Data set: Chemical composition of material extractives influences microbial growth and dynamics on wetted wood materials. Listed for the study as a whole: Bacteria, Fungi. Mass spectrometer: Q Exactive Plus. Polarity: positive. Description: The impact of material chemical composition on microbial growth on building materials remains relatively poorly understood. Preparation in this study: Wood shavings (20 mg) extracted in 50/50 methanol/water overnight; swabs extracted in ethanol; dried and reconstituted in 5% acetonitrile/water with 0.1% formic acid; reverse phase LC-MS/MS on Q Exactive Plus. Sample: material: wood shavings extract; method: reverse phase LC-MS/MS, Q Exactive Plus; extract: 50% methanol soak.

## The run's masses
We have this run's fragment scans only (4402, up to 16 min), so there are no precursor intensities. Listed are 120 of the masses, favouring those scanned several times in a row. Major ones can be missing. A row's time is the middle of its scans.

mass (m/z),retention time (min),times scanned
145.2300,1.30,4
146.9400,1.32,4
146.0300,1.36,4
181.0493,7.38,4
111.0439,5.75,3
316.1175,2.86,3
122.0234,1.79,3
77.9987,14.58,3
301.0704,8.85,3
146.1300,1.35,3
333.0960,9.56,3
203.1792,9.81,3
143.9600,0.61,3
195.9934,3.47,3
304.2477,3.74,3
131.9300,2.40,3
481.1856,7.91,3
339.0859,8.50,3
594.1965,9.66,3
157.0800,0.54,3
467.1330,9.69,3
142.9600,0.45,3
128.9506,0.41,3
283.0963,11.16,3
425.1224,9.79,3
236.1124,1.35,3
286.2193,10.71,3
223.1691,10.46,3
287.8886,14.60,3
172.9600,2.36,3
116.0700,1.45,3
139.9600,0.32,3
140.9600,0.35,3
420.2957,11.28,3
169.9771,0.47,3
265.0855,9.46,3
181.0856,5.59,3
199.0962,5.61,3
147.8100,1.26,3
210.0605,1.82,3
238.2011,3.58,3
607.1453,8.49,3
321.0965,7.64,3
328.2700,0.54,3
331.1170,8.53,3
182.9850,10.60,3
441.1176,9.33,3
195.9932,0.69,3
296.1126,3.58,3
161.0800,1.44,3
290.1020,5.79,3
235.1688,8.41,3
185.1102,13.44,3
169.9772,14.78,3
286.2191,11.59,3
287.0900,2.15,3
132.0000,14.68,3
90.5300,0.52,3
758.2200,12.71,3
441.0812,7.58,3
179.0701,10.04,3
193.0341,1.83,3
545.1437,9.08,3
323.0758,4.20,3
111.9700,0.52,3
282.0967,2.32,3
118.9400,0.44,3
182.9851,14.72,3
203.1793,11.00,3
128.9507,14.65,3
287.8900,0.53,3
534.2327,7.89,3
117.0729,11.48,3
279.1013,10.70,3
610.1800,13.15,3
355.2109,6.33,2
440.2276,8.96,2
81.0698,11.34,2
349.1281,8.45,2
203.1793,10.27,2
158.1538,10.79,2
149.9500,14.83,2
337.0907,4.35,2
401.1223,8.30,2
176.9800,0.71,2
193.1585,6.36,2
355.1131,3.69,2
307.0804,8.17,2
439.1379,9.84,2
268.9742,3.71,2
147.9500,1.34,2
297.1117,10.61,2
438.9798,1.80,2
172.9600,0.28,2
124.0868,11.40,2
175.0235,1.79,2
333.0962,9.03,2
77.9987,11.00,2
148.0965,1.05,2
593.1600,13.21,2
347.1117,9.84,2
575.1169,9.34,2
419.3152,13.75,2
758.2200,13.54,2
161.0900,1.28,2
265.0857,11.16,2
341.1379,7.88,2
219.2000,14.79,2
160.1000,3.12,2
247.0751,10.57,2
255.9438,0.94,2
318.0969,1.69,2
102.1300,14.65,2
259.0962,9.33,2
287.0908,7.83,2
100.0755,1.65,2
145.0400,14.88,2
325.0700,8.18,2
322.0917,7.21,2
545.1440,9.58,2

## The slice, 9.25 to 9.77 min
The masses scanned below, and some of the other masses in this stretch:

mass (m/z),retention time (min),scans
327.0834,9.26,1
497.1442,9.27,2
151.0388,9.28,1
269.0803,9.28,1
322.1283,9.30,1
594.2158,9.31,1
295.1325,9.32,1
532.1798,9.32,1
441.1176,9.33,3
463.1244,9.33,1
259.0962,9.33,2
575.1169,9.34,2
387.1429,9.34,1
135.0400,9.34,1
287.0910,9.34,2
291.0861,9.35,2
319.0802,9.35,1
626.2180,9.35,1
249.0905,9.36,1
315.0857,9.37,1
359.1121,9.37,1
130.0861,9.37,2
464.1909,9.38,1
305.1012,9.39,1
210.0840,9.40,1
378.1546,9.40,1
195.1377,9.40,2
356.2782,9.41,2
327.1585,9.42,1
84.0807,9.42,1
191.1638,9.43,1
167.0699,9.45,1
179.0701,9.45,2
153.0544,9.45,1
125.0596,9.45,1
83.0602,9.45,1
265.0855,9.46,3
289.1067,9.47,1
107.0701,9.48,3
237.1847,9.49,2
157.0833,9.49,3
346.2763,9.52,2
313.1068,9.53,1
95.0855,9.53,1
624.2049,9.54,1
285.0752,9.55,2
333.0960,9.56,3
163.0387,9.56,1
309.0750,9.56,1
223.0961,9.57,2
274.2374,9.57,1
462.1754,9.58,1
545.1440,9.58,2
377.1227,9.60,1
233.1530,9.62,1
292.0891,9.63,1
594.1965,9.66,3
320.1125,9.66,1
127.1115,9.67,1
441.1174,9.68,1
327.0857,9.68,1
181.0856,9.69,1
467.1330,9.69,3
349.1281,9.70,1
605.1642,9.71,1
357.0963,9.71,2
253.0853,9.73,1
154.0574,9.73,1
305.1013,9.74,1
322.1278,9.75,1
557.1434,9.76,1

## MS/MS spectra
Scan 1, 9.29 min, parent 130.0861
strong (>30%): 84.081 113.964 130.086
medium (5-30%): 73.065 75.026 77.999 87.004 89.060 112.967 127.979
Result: C6H12NO2+; most likely C6H11NO2 as [M+H]+. No structure assigned.

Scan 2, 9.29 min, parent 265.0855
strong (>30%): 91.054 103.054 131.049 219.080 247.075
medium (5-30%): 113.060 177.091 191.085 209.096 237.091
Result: The ion is C17H13O3+. (p = 1.00).
Peaks: 91.054: C7H7+; 103.054: C8H7+; 131.049: C9H7O+; 191.085: C15H11+ (loss of C2H2O3); 209.096: C15H13O+ (loss of C2O2); 219.080: C16H11O+ (loss of CH2O2); 237.091: C16H13O2+ (loss of CO); 247.075: C17H11O2+ (loss of H2O)

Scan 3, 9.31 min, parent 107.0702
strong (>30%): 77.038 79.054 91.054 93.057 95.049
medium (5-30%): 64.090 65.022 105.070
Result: The ion is C4H11O3+. This scan alone may not settle the call. Some main peaks are unassigned, so the spectrum may be mixed.

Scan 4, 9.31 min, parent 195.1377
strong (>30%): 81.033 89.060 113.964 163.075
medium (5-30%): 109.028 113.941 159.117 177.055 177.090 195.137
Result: C12H19O2+; most likely C12H18O2 as [M+H]+. No structure assigned.

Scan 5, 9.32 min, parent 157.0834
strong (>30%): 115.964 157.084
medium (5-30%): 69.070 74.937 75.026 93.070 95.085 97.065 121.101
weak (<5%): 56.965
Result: Ion formula probably C6H14NaO3+. This scan alone may not settle the call.

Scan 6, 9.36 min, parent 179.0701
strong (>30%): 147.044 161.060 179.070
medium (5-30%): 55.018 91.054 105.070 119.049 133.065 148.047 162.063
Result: C10H10O3, seen as [M+H]+. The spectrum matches Coniferyl aldehyde, COc1cc(C=CC=O)ccc1O (MSI level 2). Compound class: Phenols.
Peaks: 55.018: C3H3O+; 91.054: C7H7+ benzyl/tropylium; 105.070: C8H9+ (loss of C2H2O3); 119.049: C8H7O+ (loss of C2H4O2); 133.065: C9H9O+ (loss of CH2O2); 147.044: C9H7O2+ coumaroyl acylium; 161.060: C10H9O2+ (loss of H2O); 179.070: C10H11O3+ precursor

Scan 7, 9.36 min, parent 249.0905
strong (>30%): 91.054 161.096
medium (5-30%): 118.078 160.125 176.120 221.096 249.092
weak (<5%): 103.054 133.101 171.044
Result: Ion formula probably C17H13O2+.

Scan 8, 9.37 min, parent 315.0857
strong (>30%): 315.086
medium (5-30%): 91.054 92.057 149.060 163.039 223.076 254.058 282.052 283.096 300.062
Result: C17H15O6+; most likely C17H14O6 as [M+H]+. No structure assigned. (p = 0.96).
Peaks: 91.054: C7H7+; 149.060: C9H9O2+; 163.039: C9H7O3+; 282.052: C16H10O5+•; 300.062: C16H12O6+•; 315.086: C17H15O6+ precursor

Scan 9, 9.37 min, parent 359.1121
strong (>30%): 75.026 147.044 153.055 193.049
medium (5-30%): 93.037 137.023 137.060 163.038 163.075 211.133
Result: The ion is C19H19O7+. (p = 0.96).
Peaks: 137.023: C7H5O3+; 137.060: C8H9O2+; 147.044: C9H7O2+; 153.055: C8H9O3+; 163.038: C9H7O3+; 163.075: C10H11O2+; 193.049: C10H9O4+

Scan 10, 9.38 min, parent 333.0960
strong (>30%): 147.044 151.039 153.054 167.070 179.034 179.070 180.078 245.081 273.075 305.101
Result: The ion is C17H17O7+. (p = 1.00).
Peaks: 147.044: C9H7O2+; 151.039: C8H7O3+; 153.054: C8H9O3+; 167.070: C9H11O3+; 179.034: C9H7O4+; 179.070: C10H11O3+; 180.078: C10H12O3+•; 245.081: C14H13O4+ (loss of C3H4O3); 273.075: C15H13O5+ (loss of C2H4O2); 305.101: C16H17O6+ (loss of CO)

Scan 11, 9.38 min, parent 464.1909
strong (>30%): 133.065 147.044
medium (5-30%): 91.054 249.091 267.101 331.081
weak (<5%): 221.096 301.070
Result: Ion formula probably C23H30NO9+. (p = 0.63).
Peaks: 91.054: C7H7+; 133.065: C9H9O+; 147.044: C9H7O2+; 249.091: C17H13O2+; 267.101: C17H15O3+; 301.070: C16H13O6+; 331.081: C17H15O7+

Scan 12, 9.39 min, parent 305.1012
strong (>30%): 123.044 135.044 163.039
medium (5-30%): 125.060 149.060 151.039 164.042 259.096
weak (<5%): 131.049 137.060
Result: The ion is C16H17O6+. (p = 0.98).
Peaks: 123.044: C7H7O2+; 125.060: C7H9O2+; 131.049: C9H7O+; 135.044: C8H7O2+; 137.060: C8H9O2+; 149.060: C9H9O2+; 151.039: C8H7O3+; 163.039: C9H7O3+; 259.096: C15H15O4+ (loss of CH2O2)

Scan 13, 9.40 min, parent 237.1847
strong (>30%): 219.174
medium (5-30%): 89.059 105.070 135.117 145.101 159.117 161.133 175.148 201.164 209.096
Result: The ion is C15H25O2+. (p = 1.00).
Peaks: 105.070: C8H9+; 135.117: C10H15+; 159.117: C12H15+; 161.133: C12H17+ (loss of C3H8O2); 175.148: C13H19+ (loss of C2H6O2); 201.164: C15H21+ (loss of 2 H2O); 219.174: C15H23O+ (loss of H2O)

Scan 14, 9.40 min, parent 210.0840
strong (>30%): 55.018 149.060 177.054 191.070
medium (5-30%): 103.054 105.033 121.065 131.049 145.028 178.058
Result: Likely Sinapaldehyde, COc1cc(C=CC=O)cc(OC)c1O (C11H12O4, [M+H]+). The selected precursor is its M+1 isotope peak. (p = 0.75)

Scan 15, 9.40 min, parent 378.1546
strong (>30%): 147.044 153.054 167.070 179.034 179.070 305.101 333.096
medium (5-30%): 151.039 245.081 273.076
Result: Ion formula probably C19H24NO7+. (p = 0.90).
Peaks: 147.044: C9H7O2+; 151.039: C8H7O3+; 153.054: C8H9O3+; 167.070: C9H11O3+; 179.034: C9H7O4+; 179.070: C10H11O3+; 245.081: C14H13O4+; 273.076: C15H13O5+; 305.101: C16H17O6+ (loss of C3H7NO); 333.096: C17H17O7+ (loss of C2H7N)

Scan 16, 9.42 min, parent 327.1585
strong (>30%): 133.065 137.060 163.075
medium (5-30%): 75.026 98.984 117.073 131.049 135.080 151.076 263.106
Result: The ion is C20H23O4+. (p = 1.00).
Peaks: 131.049: C9H7O+; 133.065: C9H9O+; 135.080: C9H11O+; 137.060: C8H9O2+; 151.076: C9H11O2+; 163.075: C10H11O2+; 263.106: C18H15O2+

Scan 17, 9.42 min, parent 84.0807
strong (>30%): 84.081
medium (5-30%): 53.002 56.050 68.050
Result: The ion is C5H10N+. (p = 1.00).
Candidates for C5H11NO [M+H-H2O]+, with the chance of each: N-Butylformamide, CCCCNC=O: 0.28; Isovaleramide, CC(C)CC(N)=O: 0.10; N-Isobutylformamide, CC(C)CNC=O: 0.06; N-propylacetamide, CCCNC(C)=O: 0.05; Pentanamide, CCCCC(N)=O: 0.05; none of these: 0.46
Peaks: 56.050: C3H6N+ (loss of C2H4); 68.050: C4H6N+ (loss of CH4); 84.081: C5H10N+ precursor

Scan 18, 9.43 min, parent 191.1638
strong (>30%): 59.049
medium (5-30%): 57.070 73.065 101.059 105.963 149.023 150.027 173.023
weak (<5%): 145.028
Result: C10H23O3+; most likely C10H22O3 as [M+H]+. No structure assigned. (p = 0.94). Class: Organooxygen compounds.
Candidates for C10H22O3 [M+H]+, with the chance of each: 1-(1-butoxypropan-2-yloxy)propan-2-ol, CCCCOCC(C)OCC(C)O: 0.17; 3-(3-butoxypropoxy)propan-1-ol, CCCCOCCCOCCCO (in silico): 0.03; none of these: 0.80
Peaks: 57.070: C4H9+; 59.049: C3H7O+; 73.065: C4H9O+; 101.059: C5H9O2+

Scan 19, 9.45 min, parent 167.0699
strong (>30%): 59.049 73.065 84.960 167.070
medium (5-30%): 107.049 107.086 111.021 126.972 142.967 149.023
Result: C9H11O3+; most likely C9H10O3 as [M+H]+. No structure assigned.

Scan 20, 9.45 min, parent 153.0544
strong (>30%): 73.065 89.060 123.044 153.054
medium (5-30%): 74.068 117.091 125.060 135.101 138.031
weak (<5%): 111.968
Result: The ion is C8H9O3+. May be an in-source fragment.

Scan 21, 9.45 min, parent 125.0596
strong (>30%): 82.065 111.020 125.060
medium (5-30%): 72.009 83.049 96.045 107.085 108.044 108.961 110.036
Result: C7H9O2+; most likely C7H8O2 as [M+H]+. No structure assigned.

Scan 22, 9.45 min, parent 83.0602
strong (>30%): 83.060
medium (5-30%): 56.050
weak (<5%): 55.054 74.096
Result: C4H7N2+; most likely C4H6N2 as [M+H]+. No structure assigned. (p = 0.97).
Candidates for C4H6N2 [M+H]+, with the chance of each: Fomepizole, Cc1cn[nH]c1: 0.38; 4-methylimidazole, Cc1cnc[nH]1: 0.07; none of these: 0.55
Peaks: 56.050: C3H6N+ (loss of HCN); 83.060: C4H7N2+ precursor

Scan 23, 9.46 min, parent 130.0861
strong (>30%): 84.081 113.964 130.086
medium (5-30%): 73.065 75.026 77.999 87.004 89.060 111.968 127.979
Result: C6H12NO2+; most likely C6H11NO2 as [M+H]+. No structure assigned.

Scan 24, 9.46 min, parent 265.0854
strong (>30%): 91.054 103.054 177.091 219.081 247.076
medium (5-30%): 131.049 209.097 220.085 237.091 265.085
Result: The ion is C17H13O3+. (p = 1.00).
Peaks: 91.054: C7H7+; 103.054: C8H7+; 131.049: C9H7O+; 209.097: C15H13O+ (loss of C2O2); 219.081: C16H11O+ (loss of CH2O2); 237.091: C16H13O2+ (loss of CO); 247.076: C17H11O2+ (loss of H2O); 265.085: C17H13O3+ precursor

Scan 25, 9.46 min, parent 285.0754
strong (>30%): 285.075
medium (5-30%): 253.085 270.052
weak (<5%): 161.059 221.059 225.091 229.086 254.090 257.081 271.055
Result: The ion is C16H13O5+. May be an in-source fragment. (p = 1.00).
Peaks: 161.059: C10H9O2+; 221.059: C15H9O2+ (loss of CH2O2 + H2O); 229.086: C14H13O3+ (loss of C2O2); 257.081: C15H13O4+ (loss of CO); 270.052: C15H10O5+•; 285.075: C16H13O5+ precursor

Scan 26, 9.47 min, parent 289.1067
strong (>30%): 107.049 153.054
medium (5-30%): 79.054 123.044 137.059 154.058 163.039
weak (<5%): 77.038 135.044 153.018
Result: C16H17O5+; most likely C16H16O5 as [M+H]+. No structure assigned. (p = 0.95).
Peaks: 77.038: C6H5+; 79.054: C6H7+; 107.049: C7H7O+; 123.044: C7H7O2+; 135.044: C8H7O2+; 137.059: C8H9O2+; 153.018: C7H5O4+; 153.054: C8H9O3+; 163.039: C9H7O3+

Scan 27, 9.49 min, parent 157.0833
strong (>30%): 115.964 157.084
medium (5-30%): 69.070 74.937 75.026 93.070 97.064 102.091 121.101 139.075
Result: Ion formula probably C6H14NaO3+. This scan alone may not settle the call.

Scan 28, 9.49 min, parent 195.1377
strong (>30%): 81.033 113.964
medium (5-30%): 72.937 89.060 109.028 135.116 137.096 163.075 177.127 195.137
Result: C12H19O2+; most likely C12H18O2 as [M+H]+. No structure assigned. Some main peaks are unassigned, so the spectrum may be mixed.

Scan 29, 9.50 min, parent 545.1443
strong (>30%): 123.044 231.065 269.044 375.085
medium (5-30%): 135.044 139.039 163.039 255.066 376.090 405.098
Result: Ion formula probably C30H25O10+. (p = 0.89).
Peaks: 123.044: C7H7O2+; 135.044: C8H7O2+; 139.039: C7H7O3+; 163.039: C9H7O3+; 231.065: C13H11O4+; 269.044: C15H9O5+; 375.085: C22H15O6+; 405.098: C23H17O7+

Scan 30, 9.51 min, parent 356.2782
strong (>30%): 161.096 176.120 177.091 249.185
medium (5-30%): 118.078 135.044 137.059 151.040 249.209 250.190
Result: Tentatively 1,4-bis(2-tert-butylperoxypropan-2-yl)benzene, CC(C)(C)OOC(C)(C)c1ccc(C(C)(C)OOC(C)(C)C)cc1 (C20H34O4, [M+NH4]+). (p = 0.55).
Candidates for C20H34O4 [M+NH4]+, with the chance of each: 1,4-bis(2-tert-butylperoxypropan-2-yl)benzene, CC(C)(C)OOC(C)(C)c1ccc(C(C)(C)OOC(C)(C)C)cc1: 0.55; none of these: 0.45
Peaks: 118.078: C9H10+•; 135.044: C8H7O2+; 137.059: C8H9O2+; 151.040: C8H7O3+; 161.096: C11H13O+; 176.120: C12H16O+•; 177.091: C11H13O2+

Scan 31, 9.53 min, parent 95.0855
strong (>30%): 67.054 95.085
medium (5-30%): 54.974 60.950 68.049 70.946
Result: The ion is C7H11+. May be an in-source fragment. (p = 0.94).
Peaks: 67.054: C5H7+ (loss of C2H4); 95.085: C7H11+ precursor

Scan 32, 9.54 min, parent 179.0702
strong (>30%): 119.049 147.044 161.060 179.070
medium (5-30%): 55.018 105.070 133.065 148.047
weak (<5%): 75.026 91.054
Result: Putatively Coniferyl aldehyde (C10H10O3, [M+H]+): COc1cc(C=CC=O)ccc1O. Class: Benzenoids / Phenols.
Peaks: 55.018: C3H3O+; 91.054: C7H7+ benzyl/tropylium; 105.070: C8H9+ (loss of C2H2O3); 119.049: C8H7O+ (loss of C2H4O2); 133.065: C9H9O+ (loss of CH2O2); 147.044: C9H7O2+ coumaroyl acylium; 161.060: C10H9O2+ (loss of H2O); 179.070: C10H11O3+ precursor

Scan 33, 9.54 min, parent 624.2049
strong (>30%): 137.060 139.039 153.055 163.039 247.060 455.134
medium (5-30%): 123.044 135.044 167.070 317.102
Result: Small ions: 153.055 C8H9O3+, 139.039 C7H7O3+, 123.044 C7H7O2+. Tentative formulas, best first: C25H39NO15P+, score 0.34; C30H35NNaO12+, score 0.11.

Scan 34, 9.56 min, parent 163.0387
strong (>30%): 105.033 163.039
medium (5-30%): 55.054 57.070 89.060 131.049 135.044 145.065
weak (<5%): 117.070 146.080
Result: The ion is C9H7O3+.

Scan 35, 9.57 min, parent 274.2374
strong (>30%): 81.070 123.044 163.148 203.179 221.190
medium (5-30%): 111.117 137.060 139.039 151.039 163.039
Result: Ion formula probably C15H32NO3+. (p = 0.80).
Peaks: 81.070: C6H9+; 111.117: C8H15+; 163.148: C12H19+; 203.179: C15H23+; 221.190: C15H25O+ (loss of 2 H2O + NH3)

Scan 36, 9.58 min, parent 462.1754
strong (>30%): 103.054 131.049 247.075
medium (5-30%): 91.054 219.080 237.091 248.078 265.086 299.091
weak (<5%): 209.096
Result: C23H28NO9+; most likely C23H24O9 as [M+NH4]+. No structure assigned. (p = 0.98).
Peaks: 91.054: C7H7+; 103.054: C8H7+; 131.049: C9H7O+; 219.080: C16H11O+; 237.091: C16H13O2+; 247.075: C17H11O2+; 265.086: C17H13O3+; 299.091: C17H15O5+

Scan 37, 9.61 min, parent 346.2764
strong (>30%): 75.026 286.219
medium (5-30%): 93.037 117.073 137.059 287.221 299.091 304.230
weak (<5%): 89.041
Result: Neutral losses: C3H6 to 304.230. Tentative formulas, best first: C19H40NO2S+, score 0.12.

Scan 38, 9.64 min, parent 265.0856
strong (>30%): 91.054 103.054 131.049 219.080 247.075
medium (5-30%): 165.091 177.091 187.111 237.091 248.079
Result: The ion is C17H13O3+. (p = 1.00).
Peaks: 91.054: C7H7+; 103.054: C8H7+; 131.049: C9H7O+; 219.080: C16H11O+ (loss of CH2O2); 237.091: C16H13O2+ (loss of CO); 247.075: C17H11O2+ (loss of H2O)

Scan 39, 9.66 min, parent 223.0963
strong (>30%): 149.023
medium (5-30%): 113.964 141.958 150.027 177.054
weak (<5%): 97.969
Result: Tentatively Diethyl phthalate, CCOC(=O)c1ccccc1C(=O)OCC (C12H14O4, [M+H]+). (p = 0.58). Class: Benzene and substituted derivatives.
Candidates for C12H14O4 [M+H]+, with the chance of each: Diethyl phthalate, CCOC(=O)c1ccccc1C(=O)OCC: 0.58; none of these: 0.42
Peaks: 149.023: C8H5O3+ (loss of C4H10O); 177.054: C10H9O3+ (loss of C2H6O)

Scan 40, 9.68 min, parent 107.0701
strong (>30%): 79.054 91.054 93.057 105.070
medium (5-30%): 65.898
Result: The ion is C4H11O3+. This scan alone may not settle the call. Some main peaks are unassigned, so the spectrum may be mixed.

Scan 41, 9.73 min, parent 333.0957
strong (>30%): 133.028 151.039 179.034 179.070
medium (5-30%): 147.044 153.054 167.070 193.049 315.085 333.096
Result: C17H17O7+; most likely C17H16O7 as [M+H]+. No structure assigned. (p = 0.96). Class: Isoflavonoids.
Peaks: 133.028: C8H5O2+; 147.044: C9H7O2+; 151.039: C8H7O3+; 153.054: C8H9O3+; 167.070: C9H11O3+; 179.034: C9H7O4+; 179.070: C10H11O3+; 193.049: C10H9O4+; 315.085: C17H15O6+ (loss of H2O); 333.096: C17H17O7+ precursor

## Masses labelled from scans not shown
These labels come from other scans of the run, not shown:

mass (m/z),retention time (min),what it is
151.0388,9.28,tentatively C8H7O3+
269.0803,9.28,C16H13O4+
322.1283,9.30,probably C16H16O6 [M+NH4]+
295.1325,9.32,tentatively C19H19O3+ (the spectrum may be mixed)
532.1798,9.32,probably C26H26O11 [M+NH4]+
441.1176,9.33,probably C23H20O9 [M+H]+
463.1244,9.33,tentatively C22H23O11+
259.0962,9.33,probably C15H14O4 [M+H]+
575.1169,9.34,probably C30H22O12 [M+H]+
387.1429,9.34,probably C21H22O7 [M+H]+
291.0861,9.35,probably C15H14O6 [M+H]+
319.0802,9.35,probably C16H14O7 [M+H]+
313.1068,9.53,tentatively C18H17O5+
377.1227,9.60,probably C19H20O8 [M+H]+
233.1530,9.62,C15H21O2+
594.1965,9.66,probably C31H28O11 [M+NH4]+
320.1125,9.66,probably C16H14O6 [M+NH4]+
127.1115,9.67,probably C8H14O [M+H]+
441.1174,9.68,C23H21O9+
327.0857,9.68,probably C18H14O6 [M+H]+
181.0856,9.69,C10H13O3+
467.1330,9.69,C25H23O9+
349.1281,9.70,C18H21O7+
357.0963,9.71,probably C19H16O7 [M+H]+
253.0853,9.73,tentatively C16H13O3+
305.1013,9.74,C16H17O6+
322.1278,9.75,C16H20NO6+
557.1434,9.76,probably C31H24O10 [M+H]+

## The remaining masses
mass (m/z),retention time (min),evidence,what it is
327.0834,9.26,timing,probably [M+Na]+ of the molecule that gives 322.1283 (C16H16O6)
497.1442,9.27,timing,probably [M+H-H2O]+ of the molecule that gives 532.1798 (C26H26O11)
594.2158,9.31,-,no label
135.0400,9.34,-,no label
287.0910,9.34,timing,probably [M+H-H2O]+ of the molecule that gives 322.1283 (C16H16O6)
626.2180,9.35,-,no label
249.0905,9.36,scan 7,tentatively C17H13O2+
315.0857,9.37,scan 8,probably C17H14O6 [M+H]+
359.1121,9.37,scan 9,C19H19O7+
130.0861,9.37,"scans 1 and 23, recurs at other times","probably C6H11NO2 [M+H]+ (perhaps background, or a peak's tail)"
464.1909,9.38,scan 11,tentatively C23H30NO9+
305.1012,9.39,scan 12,C16H17O6+
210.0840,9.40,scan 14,perhaps an isotope peak of C11H13O4+
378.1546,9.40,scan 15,tentatively C19H24NO7+
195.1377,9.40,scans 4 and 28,probably C12H18O2 [M+H]+
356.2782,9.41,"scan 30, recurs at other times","tentatively 1,4-bis(2-tert-butylperoxypropan-2-yl)benzene, C20H34O4 [M+NH4]+, usually a lab contaminant (perhaps background, or a peak's tail)"
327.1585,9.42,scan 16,C20H23O4+
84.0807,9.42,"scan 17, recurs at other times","C5H10N+ (perhaps background, or a peak's tail)"
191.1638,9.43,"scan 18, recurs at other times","probably C10H22O3 [M+H]+ (perhaps background, or a peak's tail)"
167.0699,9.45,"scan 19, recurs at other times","probably C9H10O3 [M+H]+ (perhaps background, or a peak's tail)"
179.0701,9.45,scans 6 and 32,"putatively Coniferyl aldehyde, C10H10O3 [M+H]+"
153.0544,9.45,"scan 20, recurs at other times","probably C8H9O3+ (perhaps background, or a peak's tail)"
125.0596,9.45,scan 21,probably C7H8O2 [M+H]+
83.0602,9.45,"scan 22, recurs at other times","probably C4H6N2 [M+H]+ (perhaps background, or a peak's tail)"
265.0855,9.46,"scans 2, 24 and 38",C17H13O3+
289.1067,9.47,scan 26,probably C16H16O5 [M+H]+
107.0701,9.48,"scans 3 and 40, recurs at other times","probably C4H11O3+ (the spectrum may be mixed) (perhaps background, or a peak's tail)"
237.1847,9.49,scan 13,C15H25O2+
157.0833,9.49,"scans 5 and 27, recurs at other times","tentatively C6H14NaO3+ (perhaps background, or a peak's tail)"
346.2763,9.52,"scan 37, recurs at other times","no label (perhaps background, or a peak's tail)"
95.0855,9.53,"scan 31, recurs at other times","C7H11+ (perhaps background, or a peak's tail)"
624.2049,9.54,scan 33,no label
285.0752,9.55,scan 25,C16H13O5+
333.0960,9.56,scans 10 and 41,probably C17H16O7 [M+H]+
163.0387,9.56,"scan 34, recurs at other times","probably C9H7O3+ (perhaps background, or a peak's tail)"
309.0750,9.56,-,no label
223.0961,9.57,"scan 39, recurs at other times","tentatively Diethyl phthalate, C12H14O4 [M+H]+, usually a lab contaminant (perhaps background, or a peak's tail)"
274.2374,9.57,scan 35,tentatively C15H32NO3+
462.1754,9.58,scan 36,probably C23H24O9 [M+NH4]+
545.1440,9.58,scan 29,tentatively C30H25O10+
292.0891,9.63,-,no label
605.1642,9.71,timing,probably [2M+H]+ of the molecule that gives 320.1125 (C16H14O6)
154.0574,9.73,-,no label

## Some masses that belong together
- At 9.30 min, 3 masses probably come from one molecule, C16H16O6: 322.1283 [M+NH4]+, 327.0834 [M+Na]+ and 287.0910 [M+H-H2O]+.
- At 9.32 min, 2 masses probably come from one molecule, C26H26O11: 532.1798 [M+NH4]+ and 497.1442 [M+H-H2O]+.
- At 9.66 min, 2 masses probably come from one molecule, C16H14O6: 320.1125 [M+NH4]+ and 605.1642 [2M+H]+.